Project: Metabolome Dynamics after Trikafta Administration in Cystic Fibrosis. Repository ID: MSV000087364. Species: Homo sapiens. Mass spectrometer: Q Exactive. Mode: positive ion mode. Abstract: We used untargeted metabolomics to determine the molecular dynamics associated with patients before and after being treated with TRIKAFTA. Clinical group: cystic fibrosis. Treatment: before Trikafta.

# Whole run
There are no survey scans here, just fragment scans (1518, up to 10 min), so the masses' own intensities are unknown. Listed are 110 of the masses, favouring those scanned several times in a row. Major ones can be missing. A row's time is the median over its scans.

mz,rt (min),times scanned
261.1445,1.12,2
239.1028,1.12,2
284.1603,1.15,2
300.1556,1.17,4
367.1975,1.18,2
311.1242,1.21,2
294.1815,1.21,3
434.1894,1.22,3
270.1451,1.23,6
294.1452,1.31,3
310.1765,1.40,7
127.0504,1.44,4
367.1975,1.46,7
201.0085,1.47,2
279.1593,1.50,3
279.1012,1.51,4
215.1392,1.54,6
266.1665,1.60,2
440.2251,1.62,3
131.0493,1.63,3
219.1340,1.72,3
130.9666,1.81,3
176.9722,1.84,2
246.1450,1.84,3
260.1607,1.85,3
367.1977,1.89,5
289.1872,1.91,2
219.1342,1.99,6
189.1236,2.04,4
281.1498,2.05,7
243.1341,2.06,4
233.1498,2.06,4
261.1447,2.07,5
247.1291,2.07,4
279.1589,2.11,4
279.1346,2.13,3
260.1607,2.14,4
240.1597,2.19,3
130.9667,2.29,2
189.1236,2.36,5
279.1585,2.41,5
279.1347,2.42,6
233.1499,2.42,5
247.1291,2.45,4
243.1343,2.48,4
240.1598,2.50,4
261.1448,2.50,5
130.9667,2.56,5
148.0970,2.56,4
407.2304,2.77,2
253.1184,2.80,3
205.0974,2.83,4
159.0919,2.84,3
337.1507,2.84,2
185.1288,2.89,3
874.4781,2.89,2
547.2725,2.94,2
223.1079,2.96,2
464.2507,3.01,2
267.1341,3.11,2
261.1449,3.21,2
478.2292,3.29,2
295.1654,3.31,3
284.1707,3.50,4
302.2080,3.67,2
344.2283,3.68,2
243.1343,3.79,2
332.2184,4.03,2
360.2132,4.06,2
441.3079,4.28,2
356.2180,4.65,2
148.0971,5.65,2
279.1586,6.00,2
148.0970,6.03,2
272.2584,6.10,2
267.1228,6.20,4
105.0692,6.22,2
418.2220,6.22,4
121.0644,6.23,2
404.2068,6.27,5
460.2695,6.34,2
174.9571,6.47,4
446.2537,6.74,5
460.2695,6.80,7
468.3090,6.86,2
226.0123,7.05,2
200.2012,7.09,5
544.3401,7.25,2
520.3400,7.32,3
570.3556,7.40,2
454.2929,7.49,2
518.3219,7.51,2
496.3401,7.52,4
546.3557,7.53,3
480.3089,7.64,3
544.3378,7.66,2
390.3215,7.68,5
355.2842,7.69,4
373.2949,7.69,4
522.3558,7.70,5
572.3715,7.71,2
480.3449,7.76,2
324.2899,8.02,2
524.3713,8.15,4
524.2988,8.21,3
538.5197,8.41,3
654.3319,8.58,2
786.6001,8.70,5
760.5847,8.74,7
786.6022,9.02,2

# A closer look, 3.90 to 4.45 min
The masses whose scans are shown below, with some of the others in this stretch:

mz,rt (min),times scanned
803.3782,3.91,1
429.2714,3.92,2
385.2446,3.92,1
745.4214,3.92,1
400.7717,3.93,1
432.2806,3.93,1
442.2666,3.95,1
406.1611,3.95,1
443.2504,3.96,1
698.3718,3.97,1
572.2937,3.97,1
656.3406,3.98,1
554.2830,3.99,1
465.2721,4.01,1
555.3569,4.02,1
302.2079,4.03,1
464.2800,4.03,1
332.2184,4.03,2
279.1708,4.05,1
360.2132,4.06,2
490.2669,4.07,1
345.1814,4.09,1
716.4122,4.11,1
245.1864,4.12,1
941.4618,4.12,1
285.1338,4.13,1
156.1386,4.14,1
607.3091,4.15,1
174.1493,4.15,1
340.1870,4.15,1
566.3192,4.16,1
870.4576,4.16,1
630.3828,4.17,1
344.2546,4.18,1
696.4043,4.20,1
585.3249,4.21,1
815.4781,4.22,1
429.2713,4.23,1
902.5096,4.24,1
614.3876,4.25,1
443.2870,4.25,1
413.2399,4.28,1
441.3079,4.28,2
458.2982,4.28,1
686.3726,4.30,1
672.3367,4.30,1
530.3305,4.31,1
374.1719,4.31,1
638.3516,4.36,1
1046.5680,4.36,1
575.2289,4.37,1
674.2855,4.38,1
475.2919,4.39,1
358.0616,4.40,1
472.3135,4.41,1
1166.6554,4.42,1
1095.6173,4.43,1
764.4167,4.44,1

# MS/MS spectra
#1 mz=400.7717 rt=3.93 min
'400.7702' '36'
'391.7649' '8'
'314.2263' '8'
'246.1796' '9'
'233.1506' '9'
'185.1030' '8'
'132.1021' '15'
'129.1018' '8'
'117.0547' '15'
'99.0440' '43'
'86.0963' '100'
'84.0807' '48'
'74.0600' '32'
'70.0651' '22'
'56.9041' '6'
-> By mass alone: 132.1021 C6H14NO2+, 117.0547 C5H9O3+, 99.0440 C5H7O2+, 86.0963 C5H12N+, 84.0807 C5H10N+, 74.0600 C3H8NO+, 70.0651 C4H8N+. Formula: undetermined. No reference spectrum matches.

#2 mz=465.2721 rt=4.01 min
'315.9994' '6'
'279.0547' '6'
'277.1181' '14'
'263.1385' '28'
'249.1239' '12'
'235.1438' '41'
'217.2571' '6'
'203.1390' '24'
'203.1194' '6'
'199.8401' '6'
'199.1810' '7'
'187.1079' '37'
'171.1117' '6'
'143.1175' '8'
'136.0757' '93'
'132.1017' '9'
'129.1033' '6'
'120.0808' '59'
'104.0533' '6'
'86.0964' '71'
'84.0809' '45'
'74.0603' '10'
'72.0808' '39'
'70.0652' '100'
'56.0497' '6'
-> Likely formula C23H36N4O6 ([M+H]+, ion C23H37N4O6+). (p = 0.94).
Fragment ions:
  m/z 56.0497 C3H6N+
  m/z 70.0652 C4H8N+
  m/z 72.0808 C4H10N+
  m/z 74.0603 C3H8NO+
  m/z 84.0809 C5H10N+
  m/z 86.0964 C5H12N+
  m/z 120.0808 C8H10N+
  m/z 132.1017 C6H14NO2+
  m/z 136.0757 C8H10NO+
  m/z 143.1175 C7H15N2O+
  m/z 187.1079 C8H15N2O3+
  m/z 199.1810 C11H23N2O+
  m/z 203.1390 C9H19N2O3+
  m/z 235.1438 C13H19N2O2+
  m/z 249.1239 C13H17N2O3+
  m/z 263.1385 C14H19N2O3+
  m/z 277.1181 C14H17N2O4+ (loss of C9H20N2O2)

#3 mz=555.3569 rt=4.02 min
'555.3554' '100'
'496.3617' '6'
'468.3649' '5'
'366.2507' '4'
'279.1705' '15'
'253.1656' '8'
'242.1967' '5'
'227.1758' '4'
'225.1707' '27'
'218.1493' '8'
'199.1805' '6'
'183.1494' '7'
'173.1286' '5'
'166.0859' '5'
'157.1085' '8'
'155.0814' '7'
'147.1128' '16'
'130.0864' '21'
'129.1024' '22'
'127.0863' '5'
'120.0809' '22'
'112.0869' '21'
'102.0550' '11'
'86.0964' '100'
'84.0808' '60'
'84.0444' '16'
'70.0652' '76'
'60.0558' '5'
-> By mass alone: 157.1085 C6H13N4O+, 155.0814 C7H11N2O2+, 147.1128 C6H15N2O2+, 130.0864 C6H12NO2+, 129.1024 C6H13N2O+, 120.0809 C8H10N+, 112.0869 C5H10N3+, 102.0550 C4H8NO2+, 86.0964 C5H12N+, 84.0808 C5H10N+, 84.0444 C4H6NO+, 70.0652 C4H8N+. Formula: undetermined. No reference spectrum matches.

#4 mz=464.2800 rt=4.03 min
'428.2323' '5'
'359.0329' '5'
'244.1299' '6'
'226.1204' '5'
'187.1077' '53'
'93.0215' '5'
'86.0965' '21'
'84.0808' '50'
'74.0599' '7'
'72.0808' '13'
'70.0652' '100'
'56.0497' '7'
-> By mass alone: 86.0965 C5H12N+, 84.0808 C5H10N+, 74.0599 C3H8NO+, 72.0808 C4H10N+, 70.0652 C4H8N+, 56.0497 C3H6N+. Formula: undetermined. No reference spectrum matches.

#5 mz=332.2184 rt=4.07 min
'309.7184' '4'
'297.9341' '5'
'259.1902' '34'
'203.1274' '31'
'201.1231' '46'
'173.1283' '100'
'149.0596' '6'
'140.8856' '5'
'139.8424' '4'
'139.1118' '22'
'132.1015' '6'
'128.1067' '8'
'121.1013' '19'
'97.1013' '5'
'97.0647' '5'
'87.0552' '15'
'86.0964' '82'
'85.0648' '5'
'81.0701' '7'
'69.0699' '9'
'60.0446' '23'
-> Likely formula C15H29N3O5 ([M+H]+, ion C15H30N3O5+). (p = 0.94).
Fragment ions:
  m/z 60.0446 C2H6NO+
  m/z 69.0699 C5H9+
  m/z 81.0701 C6H9+
  m/z 85.0648 C5H9O+
  m/z 86.0964 C5H12N+
  m/z 87.0552 C3H7N2O+
  m/z 97.0647 C6H9O+
  m/z 97.1013 C7H13+
  m/z 121.1013 C9H13+
  m/z 128.1067 C7H14NO+
  m/z 132.1015 C6H14NO2+
  m/z 139.1118 C9H15O+ (loss of C6H15N3O4)
  m/z 149.0596 C9H9O2+
  m/z 173.1283 C8H17N2O2+ (loss of C7H13NO3)
  m/z 201.1231 C9H17N2O3+ (loss of C6H13NO2)
  m/z 203.1274 C10H19O4+ (loss of C5H11N3O)
  m/z 259.1902 C14H27O4+ (loss of CH3N3O)

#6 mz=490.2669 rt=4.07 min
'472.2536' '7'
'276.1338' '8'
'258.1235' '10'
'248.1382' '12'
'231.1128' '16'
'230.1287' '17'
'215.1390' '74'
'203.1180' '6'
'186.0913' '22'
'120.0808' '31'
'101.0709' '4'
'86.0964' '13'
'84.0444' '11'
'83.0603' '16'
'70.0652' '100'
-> Likely formula C24H35N5O6 ([M+H]+, ion C24H36N5O6+). (p = 1.00). Likely class: Polypeptides.
Fragment ions:
  m/z 70.0652 C4H8N+
  m/z 83.0603 C4H7N2+
  m/z 84.0444 C4H6NO+
  m/z 86.0964 C5H12N+
  m/z 101.0709 C4H9N2O+
  m/z 120.0808 C8H10N+
  m/z 186.0913 C12H12NO+
  m/z 203.1180 C12H15N2O+
  m/z 215.1390 C10H19N2O3+
  m/z 230.1287 C13H16N3O+
  m/z 231.1128 C13H15N2O2+
  m/z 258.1235 C14H16N3O2+
  m/z 276.1338 C14H18N3O3+
Structure candidates for C24H35N5O6 [M+H]+, most likely first:
  CC(C)C(NC(=O)C1CCCN1C(=O)C(Cc1ccccc1)NC(=O)C(N)CCC(N)=O)C(=O)O (in silico) (0.22)
  something else (0.78)

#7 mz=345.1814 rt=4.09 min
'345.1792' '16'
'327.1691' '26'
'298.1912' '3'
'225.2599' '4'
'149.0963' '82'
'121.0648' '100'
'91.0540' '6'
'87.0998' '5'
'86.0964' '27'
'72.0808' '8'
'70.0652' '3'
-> C19H24N2O4, seen as [M+H]+; assigned to Formoterol, COc1ccc(CC(C)NCC(O)c2ccc(O)c(NC=O)c2)cc1. (p = 0.96). Likely class: Benzene and substituted derivatives.
Fragment ions:
  m/z 72.0808 C4H10N+
  m/z 86.0964 C5H12N+
  m/z 91.0540 C7H7+ benzyl/tropylium
  m/z 121.0648 C8H9O+ methoxybenzyl
  m/z 149.0963 C10H13O+ from *C(C)Cc1ccc(OC)cc1
  m/z 345.1792 precursor
Structure candidates for C19H24N2O4 [M+H]+, most likely first:
  Formoterol, COc1ccc(CC(C)NCC(O)c2ccc(O)c(NC=O)c2)cc1 (0.96)
  something else (0.04)

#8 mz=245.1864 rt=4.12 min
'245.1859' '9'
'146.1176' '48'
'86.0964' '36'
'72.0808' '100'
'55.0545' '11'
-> Likely formula C12H24N2O3 ([M+H]+, ion C12H25N2O3+). (p = 0.99). Likely class: Carboxylic acids and derivatives.
Fragment ions:
  m/z 55.0545 C4H7+ (loss of C8H18N2O3)
  m/z 72.0808 C4H10N+ (loss of C8H15NO3)
  m/z 86.0964 C5H12N+ (loss of C7H13NO3)
  m/z 146.1176 C7H16NO2+ (loss of C5H9NO)
  m/z 245.1859 precursor

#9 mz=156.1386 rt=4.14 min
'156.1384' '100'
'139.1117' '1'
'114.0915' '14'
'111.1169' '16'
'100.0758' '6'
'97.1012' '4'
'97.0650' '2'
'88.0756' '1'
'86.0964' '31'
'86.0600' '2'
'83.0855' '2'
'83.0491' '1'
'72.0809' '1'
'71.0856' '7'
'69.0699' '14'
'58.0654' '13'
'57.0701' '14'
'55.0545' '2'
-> Ion formula C9H18NO+; adduct and structure open. (p = 1.00).
Fragment ions:
  m/z 55.0545 C4H7+ (loss of C5H11NO)
  m/z 57.0701 C4H9+ (loss of C5H9NO)
  m/z 58.0654 C3H8N+ (loss of C6H10O)
  m/z 69.0699 C5H9+ (loss of C4H9NO)
  m/z 71.0856 C5H11+ (loss of C4H7NO)
  m/z 83.0491 C5H7O+ (loss of C4H11N)
  m/z 83.0855 C6H11+ (loss of C3H7NO)
  m/z 86.0600 C4H8NO+ (loss of C5H10)
  m/z 86.0964 C5H12N+ (loss of C4H6O)
  m/z 88.0756 C4H10NO+ (loss of C5H8)
  m/z 97.0650 C6H9O+ (loss of C3H9N)
  m/z 97.1012 C7H13+ (loss of C2H5NO)
  m/z 100.0758 C5H10NO+ (loss of C4H8)
  m/z 111.1169 C8H15+ (loss of CH3NO)
  m/z 114.0915 C6H12NO+ (loss of C3H6)
  m/z 139.1117 C9H15O+ (loss of NH3)
  m/z 156.1384 precursor

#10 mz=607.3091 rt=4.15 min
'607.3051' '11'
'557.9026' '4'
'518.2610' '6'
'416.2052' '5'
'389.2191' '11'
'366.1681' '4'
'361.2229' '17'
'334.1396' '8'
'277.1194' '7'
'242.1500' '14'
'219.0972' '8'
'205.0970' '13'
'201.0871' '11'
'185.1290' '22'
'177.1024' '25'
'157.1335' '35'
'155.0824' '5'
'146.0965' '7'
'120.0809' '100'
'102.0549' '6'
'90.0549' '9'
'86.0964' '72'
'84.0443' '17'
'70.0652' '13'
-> Likely formula C28H42N6O9 ([M+H]+, ion C28H43N6O9+). (p = 1.00). Likely class: Polypeptides.
Fragment ions:
  m/z 70.0652 C4H8N+
  m/z 84.0443 C4H6NO+
  m/z 86.0964 C5H12N+
  m/z 90.0549 C3H8NO2+
  m/z 102.0549 C4H8NO2+
  m/z 120.0809 C8H10N+
  m/z 146.0965 C10H12N+
  m/z 155.0824 C7H11N2O2+
  m/z 157.1335 C8H17N2O+
  m/z 177.1024 C10H13N2O+
  m/z 185.1290 C9H17N2O2+
  m/z 201.0871 C8H13N2O4+
  m/z 205.0970 C11H13N2O2+
  m/z 219.0972 C8H15N2O5+
  m/z 242.1500 C11H20N3O3+
  m/z 277.1194 C15H13N6+
  m/z 334.1396 C16H20N3O5+
  m/z 389.2191 C20H29N4O4+
  m/z 518.2610 C25H36N5O7+ (loss of C3H7NO2)
  m/z 607.3051 precursor

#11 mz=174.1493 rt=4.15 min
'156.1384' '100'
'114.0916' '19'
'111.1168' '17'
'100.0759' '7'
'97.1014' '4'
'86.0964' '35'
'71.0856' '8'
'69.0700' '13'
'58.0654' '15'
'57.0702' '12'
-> Likely formula C9H19NO2 ([M+H]+, ion C9H20NO2+). (p = 0.85).
Fragment ions:
  m/z 57.0702 C4H9+ (loss of C5H11NO2)
  m/z 58.0654 C3H8N+ (loss of C6H12O2)
  m/z 69.0700 C5H9+ (loss of C4H11NO2)
  m/z 71.0856 C5H11+ (loss of C4H9NO2)
  m/z 86.0964 C5H12N+ (loss of C4H8O2)
  m/z 97.1014 C7H13+ (loss of C2H7NO2)
  m/z 100.0759 C5H10NO+ (loss of C4H10O)
  m/z 111.1168 C8H15+ (loss of CH5NO2)
  m/z 114.0916 C6H12NO+ (loss of C3H8O)
  m/z 156.1384 C9H18NO+ (loss of H2O)

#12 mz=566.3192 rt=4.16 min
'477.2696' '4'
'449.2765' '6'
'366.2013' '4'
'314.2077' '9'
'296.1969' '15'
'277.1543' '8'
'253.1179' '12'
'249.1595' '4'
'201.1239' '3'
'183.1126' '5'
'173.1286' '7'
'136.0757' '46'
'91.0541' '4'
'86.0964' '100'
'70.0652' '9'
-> Likely formula C27H43N5O8 ([M+H]+, ion C27H44N5O8+). (p = 0.89).
Fragment ions:
  m/z 70.0652 C4H8N+
  m/z 86.0964 C5H12N+
  m/z 136.0757 C8H10NO+
  m/z 173.1286 C8H17N2O2+
  m/z 183.1126 C9H15N2O2+
  m/z 249.1595 C14H21N2O2+
  m/z 253.1179 C12H17N2O4+
  m/z 277.1543 C15H21N2O3+
  m/z 296.1969 C15H26N3O3+
  m/z 314.2077 C15H28N3O4+
  m/z 449.2765 C23H37N4O5+ (loss of C4H7NO3)
  m/z 477.2696 C24H37N4O6+ (loss of C3H7NO2)
Structure candidates for C27H43N5O8 [M+H]+, most likely first:
  CC(C)CC(N)C(=O)NC(CO)C(=O)NC(CC(C)C)C(=O)NC(Cc1ccc(O)cc1)C(=O)NC(C)C(=O)O (0.08)
  CC(C)CC(NC(=O)C(N)CO)C(=O)NC(CC(C)C)C(=O)NC(Cc1ccc(O)cc1)C(=O)NC(C)C(=O)O (in silico) (0.04)
  something else (0.88)

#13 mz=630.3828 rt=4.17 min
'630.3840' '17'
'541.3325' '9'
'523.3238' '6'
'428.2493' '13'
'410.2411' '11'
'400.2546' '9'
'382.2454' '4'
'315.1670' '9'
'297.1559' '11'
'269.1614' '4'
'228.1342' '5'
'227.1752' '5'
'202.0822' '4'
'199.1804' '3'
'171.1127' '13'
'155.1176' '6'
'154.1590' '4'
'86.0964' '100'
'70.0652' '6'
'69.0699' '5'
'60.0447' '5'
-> Likely formula C28H51N7O9 ([M+H]+, ion C28H52N7O9+). (p = 0.99). Likely class: Polypeptides.
Fragment ions:
  m/z 60.0447 C2H6NO+
  m/z 69.0699 C5H9+
  m/z 70.0652 C4H8N+
  m/z 86.0964 C5H12N+
  m/z 154.1590 C10H20N+
  m/z 155.1176 C8H15N2O+
  m/z 171.1127 C8H15N2O2+
  m/z 227.1752 C12H23N2O2+
  m/z 228.1342 C10H18N3O3+
  m/z 297.1559 C13H21N4O4+
  m/z 315.1670 C13H23N4O5+
  m/z 428.2493 C19H34N5O6+
  m/z 523.3238 C25H43N6O6+ (loss of C3H9NO3)
  m/z 630.3840 precursor

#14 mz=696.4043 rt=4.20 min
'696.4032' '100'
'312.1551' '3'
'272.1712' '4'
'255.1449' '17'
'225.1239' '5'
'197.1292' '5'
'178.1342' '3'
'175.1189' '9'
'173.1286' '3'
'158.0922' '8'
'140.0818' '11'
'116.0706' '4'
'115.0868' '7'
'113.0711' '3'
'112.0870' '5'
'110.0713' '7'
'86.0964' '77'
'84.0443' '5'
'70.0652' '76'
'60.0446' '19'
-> Ion formula C31H54N9O9+; adduct and structure open. (p = 0.99). Likely class: Polypeptides.
Fragment ions:
  m/z 60.0446 C2H6NO+
  m/z 70.0652 C4H8N+
  m/z 84.0443 C4H6NO+
  m/z 86.0964 C5H12N+
  m/z 110.0713 C5H8N3+
  m/z 112.0870 C5H10N3+
  m/z 115.0868 C5H11N2O+
  m/z 116.0706 C5H10NO2+
  m/z 140.0818 C6H10N3O+
  m/z 158.0922 C6H12N3O2+
  m/z 173.1286 C8H17N2O2+
  m/z 175.1189 C6H15N4O2+
  m/z 197.1292 C10H17N2O2+
  m/z 225.1239 C11H17N2O3+
  m/z 255.1449 C11H19N4O3+
  m/z 272.1712 C11H22N5O3+
  m/z 312.1551 C14H22N3O5+
  m/z 696.4032 precursor

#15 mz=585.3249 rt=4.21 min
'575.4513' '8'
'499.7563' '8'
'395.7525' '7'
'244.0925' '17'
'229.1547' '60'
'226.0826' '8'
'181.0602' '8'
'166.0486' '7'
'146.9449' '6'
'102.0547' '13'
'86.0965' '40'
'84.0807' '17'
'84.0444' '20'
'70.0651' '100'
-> Likely formula C26H44N6O9 ([M+H]+, ion C26H45N6O9+). (p = 0.98). Likely class: Polypeptides.
Fragment ions:
  m/z 70.0651 C4H8N+
  m/z 84.0444 C4H6NO+
  m/z 84.0807 C5H10N+
  m/z 86.0965 C5H12N+
  m/z 102.0547 C4H8NO2+
  m/z 181.0602 C8H9N2O3+
  m/z 226.0826 C9H12N3O4+
  m/z 229.1547 C11H21N2O3+
  m/z 244.0925 C9H14N3O5+

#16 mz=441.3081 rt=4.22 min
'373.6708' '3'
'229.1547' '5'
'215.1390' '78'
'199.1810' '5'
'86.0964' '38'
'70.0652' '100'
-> Likely formula C22H40N4O5 ([M+H]+, ion C22H41N4O5+). (p = 0.99). Likely class: Polypeptides.
Fragment ions:
  m/z 70.0652 C4H8N+
  m/z 86.0964 C5H12N+
  m/z 199.1810 C11H23N2O+
  m/z 215.1390 C10H19N2O3+
  m/z 229.1547 C11H21N2O3+
Structure candidates for C22H40N4O5 [M+H]+, most likely first:
  CCC(C)C(NC(=O)C(N)CC(C)C)C(=O)N1CCCC1C(=O)NC(C(=O)O)C(C)C (in silico) (0.04)
  CC(C)CC(N)C(=O)NC(CC(C)C)C(=O)N1CCCC1C(=O)NC(C(=O)O)C(C)C (in silico) (0.03)
  CCC(C)C(N)C(=O)NC(C(=O)N1CCCC1C(=O)NC(C(=O)O)C(C)C)C(C)CC (in silico) (0.03)
  something else (0.90)

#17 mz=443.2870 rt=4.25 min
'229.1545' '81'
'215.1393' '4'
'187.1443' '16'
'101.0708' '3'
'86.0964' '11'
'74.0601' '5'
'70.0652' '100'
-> Likely formula C21H38N4O6 ([M+H]+, ion C21H39N4O6+). (p = 0.99).
Fragment ions:
  m/z 70.0652 C4H8N+
  m/z 74.0601 C3H8NO+
  m/z 86.0964 C5H12N+
  m/z 187.1443 C9H19N2O2+
  m/z 229.1545 C11H21N2O3+

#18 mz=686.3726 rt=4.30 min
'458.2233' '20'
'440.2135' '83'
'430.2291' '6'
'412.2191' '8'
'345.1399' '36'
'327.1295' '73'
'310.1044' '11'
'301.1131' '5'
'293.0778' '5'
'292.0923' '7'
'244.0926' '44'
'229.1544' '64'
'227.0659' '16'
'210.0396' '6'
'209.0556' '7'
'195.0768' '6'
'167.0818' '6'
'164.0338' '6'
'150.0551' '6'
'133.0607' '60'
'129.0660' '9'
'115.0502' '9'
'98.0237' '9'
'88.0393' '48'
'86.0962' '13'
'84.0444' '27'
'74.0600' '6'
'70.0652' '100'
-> Likely formula C30H51N7O11 ([M+H]+, ion C30H52N7O11+). (p = 0.98).
Fragment ions:
  m/z 70.0652 C4H8N+
  m/z 74.0600 C3H8NO+
  m/z 84.0444 C4H6NO+
  m/z 86.0962 C5H12N+
  m/z 88.0393 C3H6NO2+
  m/z 98.0237 C4H4NO2+
  m/z 115.0502 C4H7N2O2+
  m/z 129.0660 C5H9N2O2+
  m/z 133.0607 C4H9N2O3+
  m/z 150.0551 C8H8NO2+
  m/z 164.0338 C8H6NO3+
  m/z 167.0818 C8H11N2O2+
  m/z 195.0768 C9H11N2O3+
  m/z 209.0556 C9H9N2O4+
  m/z 210.0396 C9H8NO5+
  m/z 227.0659 C9H11N2O5+
  m/z 229.1544 C11H21N2O3+
  m/z 244.0926 C9H14N3O5+
  m/z 292.0923 C13H14N3O5+
  m/z 301.1131 C10H21O10+
  m/z 458.2233 C19H32N5O8+

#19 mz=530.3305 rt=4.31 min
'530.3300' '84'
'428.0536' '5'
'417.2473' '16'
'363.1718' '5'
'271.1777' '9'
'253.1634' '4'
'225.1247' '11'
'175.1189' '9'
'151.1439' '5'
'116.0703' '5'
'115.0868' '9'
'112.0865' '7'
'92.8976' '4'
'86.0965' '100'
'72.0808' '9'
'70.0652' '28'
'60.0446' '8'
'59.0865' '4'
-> Likely formula C23H43N7O7 ([M+H]+, ion C23H44N7O7+). (p = 0.93).
Fragment ions:
  m/z 60.0446 C2H6NO+
  m/z 70.0652 C4H8N+
  m/z 72.0808 C4H10N+
  m/z 86.0965 C5H12N+
  m/z 112.0865 C5H10N3+
  m/z 115.0868 C5H11N2O+
  m/z 116.0703 C5H10NO2+
  m/z 175.1189 C6H15N4O2+
  m/z 530.3300 precursor

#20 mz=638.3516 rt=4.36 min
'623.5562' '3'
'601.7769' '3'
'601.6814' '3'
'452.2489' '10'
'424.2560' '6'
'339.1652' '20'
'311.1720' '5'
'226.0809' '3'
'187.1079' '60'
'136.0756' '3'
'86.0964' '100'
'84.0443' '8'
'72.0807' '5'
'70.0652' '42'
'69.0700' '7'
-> Likely formula C29H47N7O9 ([M+H]+, ion C29H48N7O9+). (p = 0.97). Likely class: Polypeptides.
Fragment ions:
  m/z 69.0700 C5H9+
  m/z 70.0652 C4H8N+
  m/z 72.0807 C4H10N+
  m/z 84.0443 C4H6NO+
  m/z 86.0964 C5H12N+
  m/z 187.1079 C8H15N2O3+
  m/z 311.1720 C14H23N4O4+
  m/z 424.2560 C20H34N5O5+
  m/z 452.2489 C21H34N5O6+ (loss of C8H14N2O3)
Structure candidates for C29H47N7O9 [M+H]+, most likely first:
  CCC(C)C(NC(=O)C(CC(N)=O)NC(=O)C1CCC(=O)N1)C(=O)NC(C(=O)N1CCCC1C(=O)NC(C)C(=O)O)C(C)CC (in silico) (0.17)
  something else (0.83)

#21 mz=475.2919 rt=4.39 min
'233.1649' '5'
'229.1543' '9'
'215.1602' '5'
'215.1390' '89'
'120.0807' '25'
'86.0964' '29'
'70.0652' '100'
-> Ion formula C25H39N4O5+; adduct and structure open. (p = 0.98). Likely class: Polypeptides.
Fragment ions:
  m/z 70.0652 C4H8N+
  m/z 86.0964 C5H12N+
  m/z 120.0807 C8H10N+
  m/z 215.1390 C10H19N2O3+
  m/z 229.1543 C11H21N2O3+
  m/z 233.1649 C14H21N2O+

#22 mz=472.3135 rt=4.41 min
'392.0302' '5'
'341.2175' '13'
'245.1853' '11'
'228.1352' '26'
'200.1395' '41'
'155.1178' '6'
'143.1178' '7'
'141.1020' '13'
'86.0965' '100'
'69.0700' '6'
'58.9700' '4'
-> Likely formula C22H41N5O6 ([M+H]+, ion C22H42N5O6+). (p = 0.98).
Fragment ions:
  m/z 69.0700 C5H9+
  m/z 86.0965 C5H12N+
  m/z 141.1020 C7H13N2O+
  m/z 143.1178 C7H15N2O+
  m/z 155.1178 C8H15N2O+
  m/z 200.1395 C9H18N3O2+
  m/z 228.1352 C10H18N3O3+
  m/z 245.1853 C12H25N2O3+
  m/z 341.2175 C16H29N4O4+ (loss of C6H13NO2)

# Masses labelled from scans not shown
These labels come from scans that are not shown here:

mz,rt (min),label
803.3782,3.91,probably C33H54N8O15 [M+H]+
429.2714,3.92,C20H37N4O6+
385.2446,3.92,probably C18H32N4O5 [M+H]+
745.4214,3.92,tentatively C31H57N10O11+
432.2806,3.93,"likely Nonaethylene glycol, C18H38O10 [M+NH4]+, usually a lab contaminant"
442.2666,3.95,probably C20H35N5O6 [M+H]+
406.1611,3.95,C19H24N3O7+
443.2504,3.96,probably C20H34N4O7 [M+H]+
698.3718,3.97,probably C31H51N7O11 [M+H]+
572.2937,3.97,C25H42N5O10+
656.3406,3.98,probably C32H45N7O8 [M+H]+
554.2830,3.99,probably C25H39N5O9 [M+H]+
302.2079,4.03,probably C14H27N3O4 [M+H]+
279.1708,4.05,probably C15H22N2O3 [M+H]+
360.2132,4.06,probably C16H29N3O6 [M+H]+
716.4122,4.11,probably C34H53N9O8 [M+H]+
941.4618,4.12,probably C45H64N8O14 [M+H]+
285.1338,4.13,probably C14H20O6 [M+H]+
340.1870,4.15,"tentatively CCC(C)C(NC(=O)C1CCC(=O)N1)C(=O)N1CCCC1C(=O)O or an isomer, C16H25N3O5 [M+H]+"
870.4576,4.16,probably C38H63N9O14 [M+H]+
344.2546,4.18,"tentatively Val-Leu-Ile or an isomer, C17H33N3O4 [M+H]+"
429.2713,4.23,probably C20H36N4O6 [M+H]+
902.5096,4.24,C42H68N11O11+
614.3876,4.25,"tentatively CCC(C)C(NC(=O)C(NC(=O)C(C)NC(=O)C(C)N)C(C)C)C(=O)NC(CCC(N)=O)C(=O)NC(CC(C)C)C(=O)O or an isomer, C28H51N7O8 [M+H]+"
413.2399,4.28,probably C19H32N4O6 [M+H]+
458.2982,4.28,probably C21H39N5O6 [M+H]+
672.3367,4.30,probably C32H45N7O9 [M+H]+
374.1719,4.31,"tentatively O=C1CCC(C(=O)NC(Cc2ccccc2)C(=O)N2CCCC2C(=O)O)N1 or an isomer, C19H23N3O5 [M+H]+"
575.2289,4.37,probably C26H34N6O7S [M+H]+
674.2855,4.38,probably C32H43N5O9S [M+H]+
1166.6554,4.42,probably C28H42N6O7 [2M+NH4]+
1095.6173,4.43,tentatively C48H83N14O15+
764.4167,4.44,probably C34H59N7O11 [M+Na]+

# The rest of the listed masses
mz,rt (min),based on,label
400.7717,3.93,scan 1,unlabelled
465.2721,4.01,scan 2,probably C23H36N4O6 [M+H]+
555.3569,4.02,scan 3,unlabelled
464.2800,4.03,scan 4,unlabelled
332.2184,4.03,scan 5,probably C15H29N3O5 [M+H]+
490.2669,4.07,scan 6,probably C24H35N5O6 [M+H]+
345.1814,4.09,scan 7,"Formoterol, C19H24N2O4 [M+H]+"
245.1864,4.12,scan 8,probably C12H24N2O3 [M+H]+
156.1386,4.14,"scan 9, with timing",probably [M+H-H2O]+ of the molecule that gives 174.1493 (C9H19NO2)
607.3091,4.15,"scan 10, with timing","probably C28H42N6O9 [M+H]+, though it may just be [M+Na]+ of the molecule that gives 585.3249 (C26H44N6O9)"
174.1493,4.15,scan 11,probably C9H19NO2 [M+H]+
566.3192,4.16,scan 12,probably C27H43N5O8 [M+H]+
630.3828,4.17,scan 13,probably C28H51N7O9 [M+H]+
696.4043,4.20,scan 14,C31H54N9O9+
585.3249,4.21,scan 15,probably C26H44N6O9 [M+H]+
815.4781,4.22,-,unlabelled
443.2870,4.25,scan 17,probably C21H38N4O6 [M+H]+
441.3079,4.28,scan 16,probably C22H40N4O5 [M+H]+
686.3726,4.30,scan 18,probably C30H51N7O11 [M+H]+
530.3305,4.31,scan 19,probably C23H43N7O7 [M+H]+
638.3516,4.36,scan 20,probably C29H47N7O9 [M+H]+
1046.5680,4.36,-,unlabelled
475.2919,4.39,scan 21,C25H39N4O5+
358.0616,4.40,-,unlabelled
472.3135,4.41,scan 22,probably C22H41N5O6 [M+H]+

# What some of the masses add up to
- At 4.15 min, 2 masses probably come from one molecule, C9H19NO2: 174.1493 [M+H]+ and 156.1386 [M+H-H2O]+.